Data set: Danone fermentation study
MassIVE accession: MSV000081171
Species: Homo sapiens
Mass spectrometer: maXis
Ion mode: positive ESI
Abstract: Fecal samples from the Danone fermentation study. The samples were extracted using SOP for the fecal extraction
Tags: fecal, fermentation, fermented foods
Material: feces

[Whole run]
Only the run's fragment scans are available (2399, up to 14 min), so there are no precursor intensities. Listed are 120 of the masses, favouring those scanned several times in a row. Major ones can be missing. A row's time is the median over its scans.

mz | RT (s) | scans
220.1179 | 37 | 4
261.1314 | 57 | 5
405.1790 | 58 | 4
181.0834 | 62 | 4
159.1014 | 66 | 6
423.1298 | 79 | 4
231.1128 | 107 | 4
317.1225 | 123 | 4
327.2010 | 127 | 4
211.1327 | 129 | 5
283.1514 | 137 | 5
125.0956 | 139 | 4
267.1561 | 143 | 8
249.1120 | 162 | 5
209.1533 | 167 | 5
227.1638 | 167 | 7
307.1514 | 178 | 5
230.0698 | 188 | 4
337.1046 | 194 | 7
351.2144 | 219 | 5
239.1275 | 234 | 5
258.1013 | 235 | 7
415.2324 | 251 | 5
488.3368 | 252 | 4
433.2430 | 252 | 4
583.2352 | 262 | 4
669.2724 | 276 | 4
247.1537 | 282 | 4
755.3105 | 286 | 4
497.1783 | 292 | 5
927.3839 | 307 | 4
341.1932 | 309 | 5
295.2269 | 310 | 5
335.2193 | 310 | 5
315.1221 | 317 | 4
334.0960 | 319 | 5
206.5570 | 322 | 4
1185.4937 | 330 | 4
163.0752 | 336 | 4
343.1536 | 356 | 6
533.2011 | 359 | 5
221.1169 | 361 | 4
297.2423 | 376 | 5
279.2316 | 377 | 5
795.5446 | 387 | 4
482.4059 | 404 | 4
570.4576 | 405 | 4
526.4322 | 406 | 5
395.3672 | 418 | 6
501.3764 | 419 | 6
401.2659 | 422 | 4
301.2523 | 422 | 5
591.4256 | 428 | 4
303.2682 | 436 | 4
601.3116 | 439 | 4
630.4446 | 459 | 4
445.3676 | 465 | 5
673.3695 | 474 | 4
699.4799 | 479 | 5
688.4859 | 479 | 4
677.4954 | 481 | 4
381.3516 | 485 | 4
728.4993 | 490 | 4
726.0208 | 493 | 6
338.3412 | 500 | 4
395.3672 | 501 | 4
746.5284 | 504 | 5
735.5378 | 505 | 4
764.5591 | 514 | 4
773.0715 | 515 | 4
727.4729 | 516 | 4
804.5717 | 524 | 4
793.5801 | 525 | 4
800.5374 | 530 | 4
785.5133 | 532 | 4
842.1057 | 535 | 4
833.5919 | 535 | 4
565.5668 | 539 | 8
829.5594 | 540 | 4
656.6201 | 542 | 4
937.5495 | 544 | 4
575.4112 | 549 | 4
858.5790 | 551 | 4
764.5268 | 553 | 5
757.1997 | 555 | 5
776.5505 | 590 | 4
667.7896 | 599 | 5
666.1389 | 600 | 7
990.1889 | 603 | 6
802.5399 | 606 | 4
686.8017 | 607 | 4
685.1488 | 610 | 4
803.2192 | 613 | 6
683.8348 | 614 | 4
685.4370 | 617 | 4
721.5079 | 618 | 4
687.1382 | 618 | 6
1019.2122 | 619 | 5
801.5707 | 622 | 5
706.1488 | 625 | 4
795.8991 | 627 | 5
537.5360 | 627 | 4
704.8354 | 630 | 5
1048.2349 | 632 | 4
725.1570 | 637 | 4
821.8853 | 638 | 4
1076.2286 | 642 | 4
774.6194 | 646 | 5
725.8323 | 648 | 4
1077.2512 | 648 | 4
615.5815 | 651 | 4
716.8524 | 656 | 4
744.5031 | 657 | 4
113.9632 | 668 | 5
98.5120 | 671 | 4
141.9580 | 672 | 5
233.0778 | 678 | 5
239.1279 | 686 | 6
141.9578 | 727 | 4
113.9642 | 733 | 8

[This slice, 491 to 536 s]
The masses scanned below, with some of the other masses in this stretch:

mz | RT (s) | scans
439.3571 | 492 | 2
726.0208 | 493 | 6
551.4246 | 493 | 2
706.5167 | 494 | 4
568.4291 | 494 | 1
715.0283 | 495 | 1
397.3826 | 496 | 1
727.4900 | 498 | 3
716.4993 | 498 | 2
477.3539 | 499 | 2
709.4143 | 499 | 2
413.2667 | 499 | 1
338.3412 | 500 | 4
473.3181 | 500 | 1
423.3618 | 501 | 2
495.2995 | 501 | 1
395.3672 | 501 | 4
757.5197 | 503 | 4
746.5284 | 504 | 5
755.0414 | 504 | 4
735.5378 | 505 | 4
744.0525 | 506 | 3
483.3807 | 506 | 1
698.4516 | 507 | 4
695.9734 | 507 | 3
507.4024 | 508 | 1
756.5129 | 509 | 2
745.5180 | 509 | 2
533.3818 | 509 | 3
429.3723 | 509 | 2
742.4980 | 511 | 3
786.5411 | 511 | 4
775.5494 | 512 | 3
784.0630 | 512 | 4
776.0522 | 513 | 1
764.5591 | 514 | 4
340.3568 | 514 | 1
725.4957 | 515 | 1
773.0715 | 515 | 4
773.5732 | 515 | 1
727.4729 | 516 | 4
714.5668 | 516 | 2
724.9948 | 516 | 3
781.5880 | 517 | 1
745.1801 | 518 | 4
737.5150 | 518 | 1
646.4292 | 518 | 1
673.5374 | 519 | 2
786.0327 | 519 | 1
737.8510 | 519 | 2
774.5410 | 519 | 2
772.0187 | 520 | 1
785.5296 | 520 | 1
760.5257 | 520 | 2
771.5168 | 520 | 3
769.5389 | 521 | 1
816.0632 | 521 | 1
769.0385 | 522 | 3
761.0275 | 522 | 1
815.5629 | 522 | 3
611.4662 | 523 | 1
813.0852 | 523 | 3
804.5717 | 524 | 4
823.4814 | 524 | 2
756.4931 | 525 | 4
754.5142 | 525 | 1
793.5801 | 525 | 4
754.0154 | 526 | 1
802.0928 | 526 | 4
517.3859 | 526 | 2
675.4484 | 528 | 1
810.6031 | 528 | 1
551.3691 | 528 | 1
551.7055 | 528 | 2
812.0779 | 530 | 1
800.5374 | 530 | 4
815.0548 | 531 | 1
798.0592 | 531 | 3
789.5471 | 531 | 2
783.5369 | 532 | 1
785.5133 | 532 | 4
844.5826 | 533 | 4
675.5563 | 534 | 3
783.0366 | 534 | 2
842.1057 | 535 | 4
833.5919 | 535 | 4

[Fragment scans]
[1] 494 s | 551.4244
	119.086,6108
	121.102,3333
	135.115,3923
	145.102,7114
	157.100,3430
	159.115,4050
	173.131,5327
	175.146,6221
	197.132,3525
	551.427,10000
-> Composition C40H55O+; not identified further.

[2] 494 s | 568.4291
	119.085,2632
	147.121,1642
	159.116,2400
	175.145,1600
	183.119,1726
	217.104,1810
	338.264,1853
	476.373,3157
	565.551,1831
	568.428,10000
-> Low-mass fragments fit 159.116 C12H15+, 119.085 C9H11+. Formula: undetermined. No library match.

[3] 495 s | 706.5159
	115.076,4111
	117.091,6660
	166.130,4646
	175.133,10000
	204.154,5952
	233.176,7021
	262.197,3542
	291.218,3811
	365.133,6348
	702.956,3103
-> Low-mass fragments fit 117.091 C6H13O2+, 115.076 C6H11O2+. Formula: undetermined. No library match.

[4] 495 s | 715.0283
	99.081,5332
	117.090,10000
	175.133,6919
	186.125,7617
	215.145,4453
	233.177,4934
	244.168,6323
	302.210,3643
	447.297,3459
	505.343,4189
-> Low-mass fragments fit 99.081 C6H11O+. Formula: undetermined. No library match.

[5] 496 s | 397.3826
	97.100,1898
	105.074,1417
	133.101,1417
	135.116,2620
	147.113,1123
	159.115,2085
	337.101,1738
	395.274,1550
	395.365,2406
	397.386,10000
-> Low-mass fragments fit 135.116 C10H15+, 133.101 C10H13+, 97.100 C7H13+. Formula: undetermined. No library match.

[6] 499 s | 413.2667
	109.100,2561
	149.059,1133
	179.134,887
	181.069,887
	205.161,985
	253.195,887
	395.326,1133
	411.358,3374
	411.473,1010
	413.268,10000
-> Best ion formula, uncertain: C24H38NaO4+. A better scan would help confirm this.

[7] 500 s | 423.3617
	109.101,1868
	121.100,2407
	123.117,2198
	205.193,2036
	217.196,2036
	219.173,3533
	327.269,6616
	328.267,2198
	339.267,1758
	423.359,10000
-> C30H47O+; most likely C30H46O as [M+H]+. No structure assigned.
Peak formulas, by exact mass:
423.359: precursor
339.267: C24H35O+
327.269: C23H35O+
219.173: C15H23O+
123.117: C9H15+
121.100: C9H13+
109.101: C8H13+

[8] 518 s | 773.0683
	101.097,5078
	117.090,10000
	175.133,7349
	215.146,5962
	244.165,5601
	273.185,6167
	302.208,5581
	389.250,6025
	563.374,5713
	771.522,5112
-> Formula: undetermined. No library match.

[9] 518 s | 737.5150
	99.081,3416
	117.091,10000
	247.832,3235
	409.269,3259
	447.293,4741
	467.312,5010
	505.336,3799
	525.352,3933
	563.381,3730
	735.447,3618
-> Low-mass fragments fit 99.081 C6H11O+. Formula: undetermined. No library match.

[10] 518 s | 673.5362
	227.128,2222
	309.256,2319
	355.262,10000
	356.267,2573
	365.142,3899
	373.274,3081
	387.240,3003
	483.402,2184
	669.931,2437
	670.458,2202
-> Composition C42H73O6+; not identified further. A better scan would help confirm this.

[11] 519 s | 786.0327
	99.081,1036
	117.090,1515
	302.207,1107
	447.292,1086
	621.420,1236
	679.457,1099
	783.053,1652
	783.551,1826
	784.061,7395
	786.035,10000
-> Low-mass fragments fit 99.081 C6H11O+. Formula: undetermined. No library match.

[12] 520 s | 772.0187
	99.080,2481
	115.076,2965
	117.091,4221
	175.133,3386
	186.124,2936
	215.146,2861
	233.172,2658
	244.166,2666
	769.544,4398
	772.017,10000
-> Low-mass fragments fit 115.076 C6H11O2+. Formula: undetermined. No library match.

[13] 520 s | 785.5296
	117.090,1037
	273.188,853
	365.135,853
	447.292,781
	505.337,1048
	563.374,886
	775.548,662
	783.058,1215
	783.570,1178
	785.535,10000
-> Formula: undetermined. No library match.

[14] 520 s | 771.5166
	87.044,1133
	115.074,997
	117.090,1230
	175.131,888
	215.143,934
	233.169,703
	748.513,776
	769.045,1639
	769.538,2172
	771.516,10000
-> Low-mass fragments fit 87.044 C4H7O2+. Formula: undetermined. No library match.

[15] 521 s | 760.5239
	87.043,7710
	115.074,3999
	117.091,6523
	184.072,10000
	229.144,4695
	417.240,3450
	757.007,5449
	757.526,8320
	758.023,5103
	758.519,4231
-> [M+H]+ of PC O-36:8, C44H74NO7P (rule-based lipid annotation).
Peak formulas, by exact mass:
229.144: C12H21O4+
184.072: C5H15NO4P+
117.091: C6H13O2+

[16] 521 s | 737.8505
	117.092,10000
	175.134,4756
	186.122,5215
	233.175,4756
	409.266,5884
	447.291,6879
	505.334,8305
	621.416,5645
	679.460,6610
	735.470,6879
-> Formula: undetermined. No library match.

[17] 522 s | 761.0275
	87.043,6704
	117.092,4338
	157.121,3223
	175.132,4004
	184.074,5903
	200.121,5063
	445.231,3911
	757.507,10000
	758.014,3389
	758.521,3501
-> Low-mass fragments fit 87.043 C4H7O2+. Formula: undetermined. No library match.

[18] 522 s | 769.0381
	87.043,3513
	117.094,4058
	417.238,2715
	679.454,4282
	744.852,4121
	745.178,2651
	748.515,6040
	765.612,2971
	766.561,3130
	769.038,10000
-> Formula: undetermined. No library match.

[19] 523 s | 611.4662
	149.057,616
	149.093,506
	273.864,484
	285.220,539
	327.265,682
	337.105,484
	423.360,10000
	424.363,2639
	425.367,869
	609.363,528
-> C39H63O5+; most likely C39H62O5 as [M+H]+. No structure assigned. A better scan would help confirm this.
Peak formulas, by exact mass:
423.360: C30H47O+
285.220: C20H29O+

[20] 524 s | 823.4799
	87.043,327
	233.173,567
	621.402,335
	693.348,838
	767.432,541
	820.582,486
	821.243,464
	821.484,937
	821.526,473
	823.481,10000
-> Best ion formula, uncertain: C42H72NaO14+.

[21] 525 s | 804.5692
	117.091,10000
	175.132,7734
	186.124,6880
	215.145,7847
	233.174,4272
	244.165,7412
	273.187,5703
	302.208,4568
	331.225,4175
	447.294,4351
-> Formula: undetermined. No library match.

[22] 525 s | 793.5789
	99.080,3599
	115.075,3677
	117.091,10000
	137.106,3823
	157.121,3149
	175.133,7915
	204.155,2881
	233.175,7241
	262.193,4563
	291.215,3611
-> Low-mass fragments fit 117.091 C6H13O2+, 115.075 C6H11O2+. Formula: undetermined. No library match.

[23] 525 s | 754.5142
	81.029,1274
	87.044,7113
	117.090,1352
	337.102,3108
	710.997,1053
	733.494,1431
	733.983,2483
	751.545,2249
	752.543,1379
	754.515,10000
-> Low-mass fragments fit 87.044 C4H7O2+. Formula: undetermined. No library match.

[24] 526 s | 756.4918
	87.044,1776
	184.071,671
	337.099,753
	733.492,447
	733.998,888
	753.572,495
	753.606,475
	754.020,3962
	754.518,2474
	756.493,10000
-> Best ion formula, uncertain: C40H70NO12+. A better scan would help confirm this.

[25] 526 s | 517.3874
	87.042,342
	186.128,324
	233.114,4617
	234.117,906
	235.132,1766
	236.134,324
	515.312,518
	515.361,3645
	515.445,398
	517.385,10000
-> C30H54NaO5+; most likely C30H54O5 as [M+Na]+. No structure assigned. A better scan would help confirm this.
Peak formulas, by exact mass:
517.385: precursor
235.132: C14H19O3+
233.114: C12H18NaO3+

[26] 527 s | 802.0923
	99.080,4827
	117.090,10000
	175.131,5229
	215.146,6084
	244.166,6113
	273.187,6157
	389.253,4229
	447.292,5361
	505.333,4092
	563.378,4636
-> Formula: undetermined. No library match.

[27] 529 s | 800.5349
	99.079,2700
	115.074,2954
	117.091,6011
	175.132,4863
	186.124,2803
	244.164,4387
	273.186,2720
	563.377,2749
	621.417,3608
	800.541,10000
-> Low-mass fragments fit 117.091 C6H13O2+. Formula: undetermined. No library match.

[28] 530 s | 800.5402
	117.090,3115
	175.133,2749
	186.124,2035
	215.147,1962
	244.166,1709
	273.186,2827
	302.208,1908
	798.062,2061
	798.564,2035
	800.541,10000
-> Best ion formula, uncertain: C43H79NO10P+. A better scan would help confirm this.
Peak formulas, by exact mass:
800.541: precursor
273.186: C18H25O2+
175.133: C9H19O3+
117.090: C6H13O2+

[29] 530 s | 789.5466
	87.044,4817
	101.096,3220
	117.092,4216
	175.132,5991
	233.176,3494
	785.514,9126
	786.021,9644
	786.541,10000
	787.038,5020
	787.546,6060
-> Low-mass fragments fit 101.096 C6H13O+, 87.044 C4H7O2+. Formula: undetermined. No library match.

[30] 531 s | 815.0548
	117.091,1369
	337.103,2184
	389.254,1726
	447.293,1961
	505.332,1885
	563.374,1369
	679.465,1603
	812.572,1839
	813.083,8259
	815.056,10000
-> Formula: undetermined. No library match.

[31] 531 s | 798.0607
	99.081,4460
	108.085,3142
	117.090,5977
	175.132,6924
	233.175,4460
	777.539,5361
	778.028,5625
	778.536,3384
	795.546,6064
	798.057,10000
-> Low-mass fragments fit 99.081 C6H11O+. Formula: undetermined. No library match.

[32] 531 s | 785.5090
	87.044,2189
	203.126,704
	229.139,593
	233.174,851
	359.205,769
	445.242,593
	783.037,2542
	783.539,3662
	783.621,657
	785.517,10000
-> Low-mass fragments fit 87.044 C4H7O2+. Formula: undetermined. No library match.

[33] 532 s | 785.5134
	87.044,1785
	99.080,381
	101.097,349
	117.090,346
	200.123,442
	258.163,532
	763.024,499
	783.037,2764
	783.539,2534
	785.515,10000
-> Low-mass fragments fit 101.097 C6H13O+, 87.044 C4H7O2+. Formula: undetermined. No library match.

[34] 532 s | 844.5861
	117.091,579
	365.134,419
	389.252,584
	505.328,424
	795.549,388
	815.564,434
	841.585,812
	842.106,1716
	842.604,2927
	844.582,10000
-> Low-mass fragments fit 117.091 C6H13O2+. Formula: undetermined. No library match.

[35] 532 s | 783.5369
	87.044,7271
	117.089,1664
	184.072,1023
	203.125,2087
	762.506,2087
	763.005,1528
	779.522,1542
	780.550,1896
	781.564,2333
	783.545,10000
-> Low-mass fragments fit 87.044 C4H7O2+. Formula: undetermined. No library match.

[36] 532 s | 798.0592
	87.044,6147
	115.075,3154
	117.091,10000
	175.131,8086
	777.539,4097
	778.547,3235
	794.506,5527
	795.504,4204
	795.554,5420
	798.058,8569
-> Low-mass fragments fit 115.075 C6H11O2+, 87.044 C4H7O2+. Formula: undetermined. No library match.

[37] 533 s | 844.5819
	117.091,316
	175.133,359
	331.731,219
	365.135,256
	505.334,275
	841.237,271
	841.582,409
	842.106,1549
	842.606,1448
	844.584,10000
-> Low-mass fragments fit 117.091 C6H13O2+. Formula: undetermined. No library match.

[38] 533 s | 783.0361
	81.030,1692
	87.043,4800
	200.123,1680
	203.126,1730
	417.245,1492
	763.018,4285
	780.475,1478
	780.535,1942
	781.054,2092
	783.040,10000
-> Low-mass fragments fit 87.043 C4H7O2+. Formula: undetermined. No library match.

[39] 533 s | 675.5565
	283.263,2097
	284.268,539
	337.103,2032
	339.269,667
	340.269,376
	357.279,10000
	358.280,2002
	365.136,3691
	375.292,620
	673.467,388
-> Best ion formula, uncertain: C42H75O6+.
Peak formulas, by exact mass:
357.279: C24H37O2+
339.269: C24H35O+
283.263: C18H35O2+
Structure candidates for C42H74O6 [M+H]+, most likely first:
CCCCCCC(O)CCCCCCCCCCC(=O)OC1CCC2(C)C(CCC3C2CC(O)C2(C)C(C(C)CCC(=O)O)CCC32)C1 (in silico): 0.07
CCCCCCC(O)CCCCCCCCCCC(=O)OC1CCC2(C)C(C1)CC(O)C1C2CCC2(C)C(C(C)CCC(=O)O)CCC12 (in silico): 0.04
not listed: 0.89

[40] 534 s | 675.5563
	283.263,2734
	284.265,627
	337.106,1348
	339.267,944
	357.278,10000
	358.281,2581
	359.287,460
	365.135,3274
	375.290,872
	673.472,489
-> Best ion formula, uncertain: C42H75O6+.
Peak formulas, by exact mass:
375.290: C24H39O3+
357.278: C24H37O2+
339.267: C24H35O+
283.263: C18H35O2+
Structure candidates for C42H74O6 [M+H]+, most likely first:
CCCCCCC(O)CCCCCCCCCCC(=O)OC1CCC2(C)C(CCC3C2CC(O)C2(C)C(C(C)CCC(=O)O)CCC32)C1 (in silico): 0.07
CCCCCCC(O)CCCCCCCCCCC(=O)OC1CCC2(C)C(C1)CC(O)C1C2CCC2(C)C(C(C)CCC(=O)O)CCC12 (in silico): 0.04
not listed: 0.89

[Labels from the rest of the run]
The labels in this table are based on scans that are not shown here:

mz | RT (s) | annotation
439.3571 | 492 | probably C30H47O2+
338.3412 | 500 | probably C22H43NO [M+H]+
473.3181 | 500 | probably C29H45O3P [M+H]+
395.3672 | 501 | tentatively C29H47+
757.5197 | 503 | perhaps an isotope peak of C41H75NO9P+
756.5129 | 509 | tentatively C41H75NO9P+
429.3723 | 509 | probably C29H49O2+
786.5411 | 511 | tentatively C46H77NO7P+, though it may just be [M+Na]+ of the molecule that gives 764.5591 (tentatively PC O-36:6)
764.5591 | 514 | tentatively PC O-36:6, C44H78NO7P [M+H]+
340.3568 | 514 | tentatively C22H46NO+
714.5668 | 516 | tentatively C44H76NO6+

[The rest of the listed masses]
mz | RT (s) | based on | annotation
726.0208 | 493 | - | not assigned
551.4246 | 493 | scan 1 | probably C40H55O+
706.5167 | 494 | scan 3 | not assigned
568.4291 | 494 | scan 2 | not assigned
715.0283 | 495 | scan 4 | not assigned
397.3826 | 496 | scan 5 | not assigned
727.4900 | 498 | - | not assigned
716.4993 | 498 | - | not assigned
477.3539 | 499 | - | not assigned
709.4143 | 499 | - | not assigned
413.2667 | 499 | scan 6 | tentatively C24H38NaO4+
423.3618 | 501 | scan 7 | probably C30H46O [M+H]+
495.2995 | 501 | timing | probably [M+Na]+ of the molecule that gives 473.3181 (C29H45O3P)
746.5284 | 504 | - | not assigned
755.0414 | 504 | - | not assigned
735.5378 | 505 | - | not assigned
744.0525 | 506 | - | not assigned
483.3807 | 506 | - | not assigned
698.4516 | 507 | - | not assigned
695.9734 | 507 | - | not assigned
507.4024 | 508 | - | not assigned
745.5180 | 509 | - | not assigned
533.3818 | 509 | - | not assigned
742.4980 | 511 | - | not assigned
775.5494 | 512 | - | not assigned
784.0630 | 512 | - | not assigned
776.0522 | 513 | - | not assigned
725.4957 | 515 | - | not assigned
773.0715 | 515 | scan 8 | not assigned
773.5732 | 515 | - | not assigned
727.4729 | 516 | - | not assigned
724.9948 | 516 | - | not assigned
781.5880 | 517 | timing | probably [M+NH4]+ of the molecule that gives 764.5591 (tentatively PC O-36:6)
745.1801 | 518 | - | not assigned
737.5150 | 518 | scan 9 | not assigned
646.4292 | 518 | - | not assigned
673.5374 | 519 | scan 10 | probably C42H73O6+
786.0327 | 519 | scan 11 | not assigned
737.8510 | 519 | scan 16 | not assigned
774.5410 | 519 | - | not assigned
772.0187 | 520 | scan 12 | not assigned
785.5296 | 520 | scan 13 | not assigned
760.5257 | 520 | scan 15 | PC O-36:8, C44H74NO7P [M+H]+
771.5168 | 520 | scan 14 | not assigned
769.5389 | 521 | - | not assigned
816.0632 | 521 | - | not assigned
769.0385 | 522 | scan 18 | not assigned
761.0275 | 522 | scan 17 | not assigned
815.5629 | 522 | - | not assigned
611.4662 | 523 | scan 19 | probably C39H62O5 [M+H]+
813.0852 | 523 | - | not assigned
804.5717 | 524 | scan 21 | not assigned
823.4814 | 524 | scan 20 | tentatively C42H72NaO14+
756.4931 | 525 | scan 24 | tentatively C40H70NO12+
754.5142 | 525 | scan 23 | not assigned
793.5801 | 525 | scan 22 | not assigned
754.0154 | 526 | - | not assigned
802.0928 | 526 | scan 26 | not assigned
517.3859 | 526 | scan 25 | probably C30H54O5 [M+Na]+
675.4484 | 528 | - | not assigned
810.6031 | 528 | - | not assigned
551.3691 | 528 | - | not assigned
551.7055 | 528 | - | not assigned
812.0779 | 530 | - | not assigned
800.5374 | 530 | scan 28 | tentatively C43H79NO10P+
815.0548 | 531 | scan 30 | not assigned
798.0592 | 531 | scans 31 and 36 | not assigned
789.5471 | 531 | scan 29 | not assigned
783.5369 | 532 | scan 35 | not assigned
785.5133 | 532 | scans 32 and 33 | not assigned
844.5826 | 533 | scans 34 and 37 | not assigned
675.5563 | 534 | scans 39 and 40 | tentatively C42H75O6+
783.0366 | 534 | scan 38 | not assigned
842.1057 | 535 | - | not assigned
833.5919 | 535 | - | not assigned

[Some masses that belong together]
- At 500 s, 2 masses probably come from one molecule, C29H45O3P: 473.3181 [M+H]+ and 495.2995 [M+Na]+.
- At 514 s, 2 masses probably come from one molecule, tentatively PC O-36:6 (C44H78NO7P): 764.5591 [M+H]+ and 781.5880 [M+NH4]+.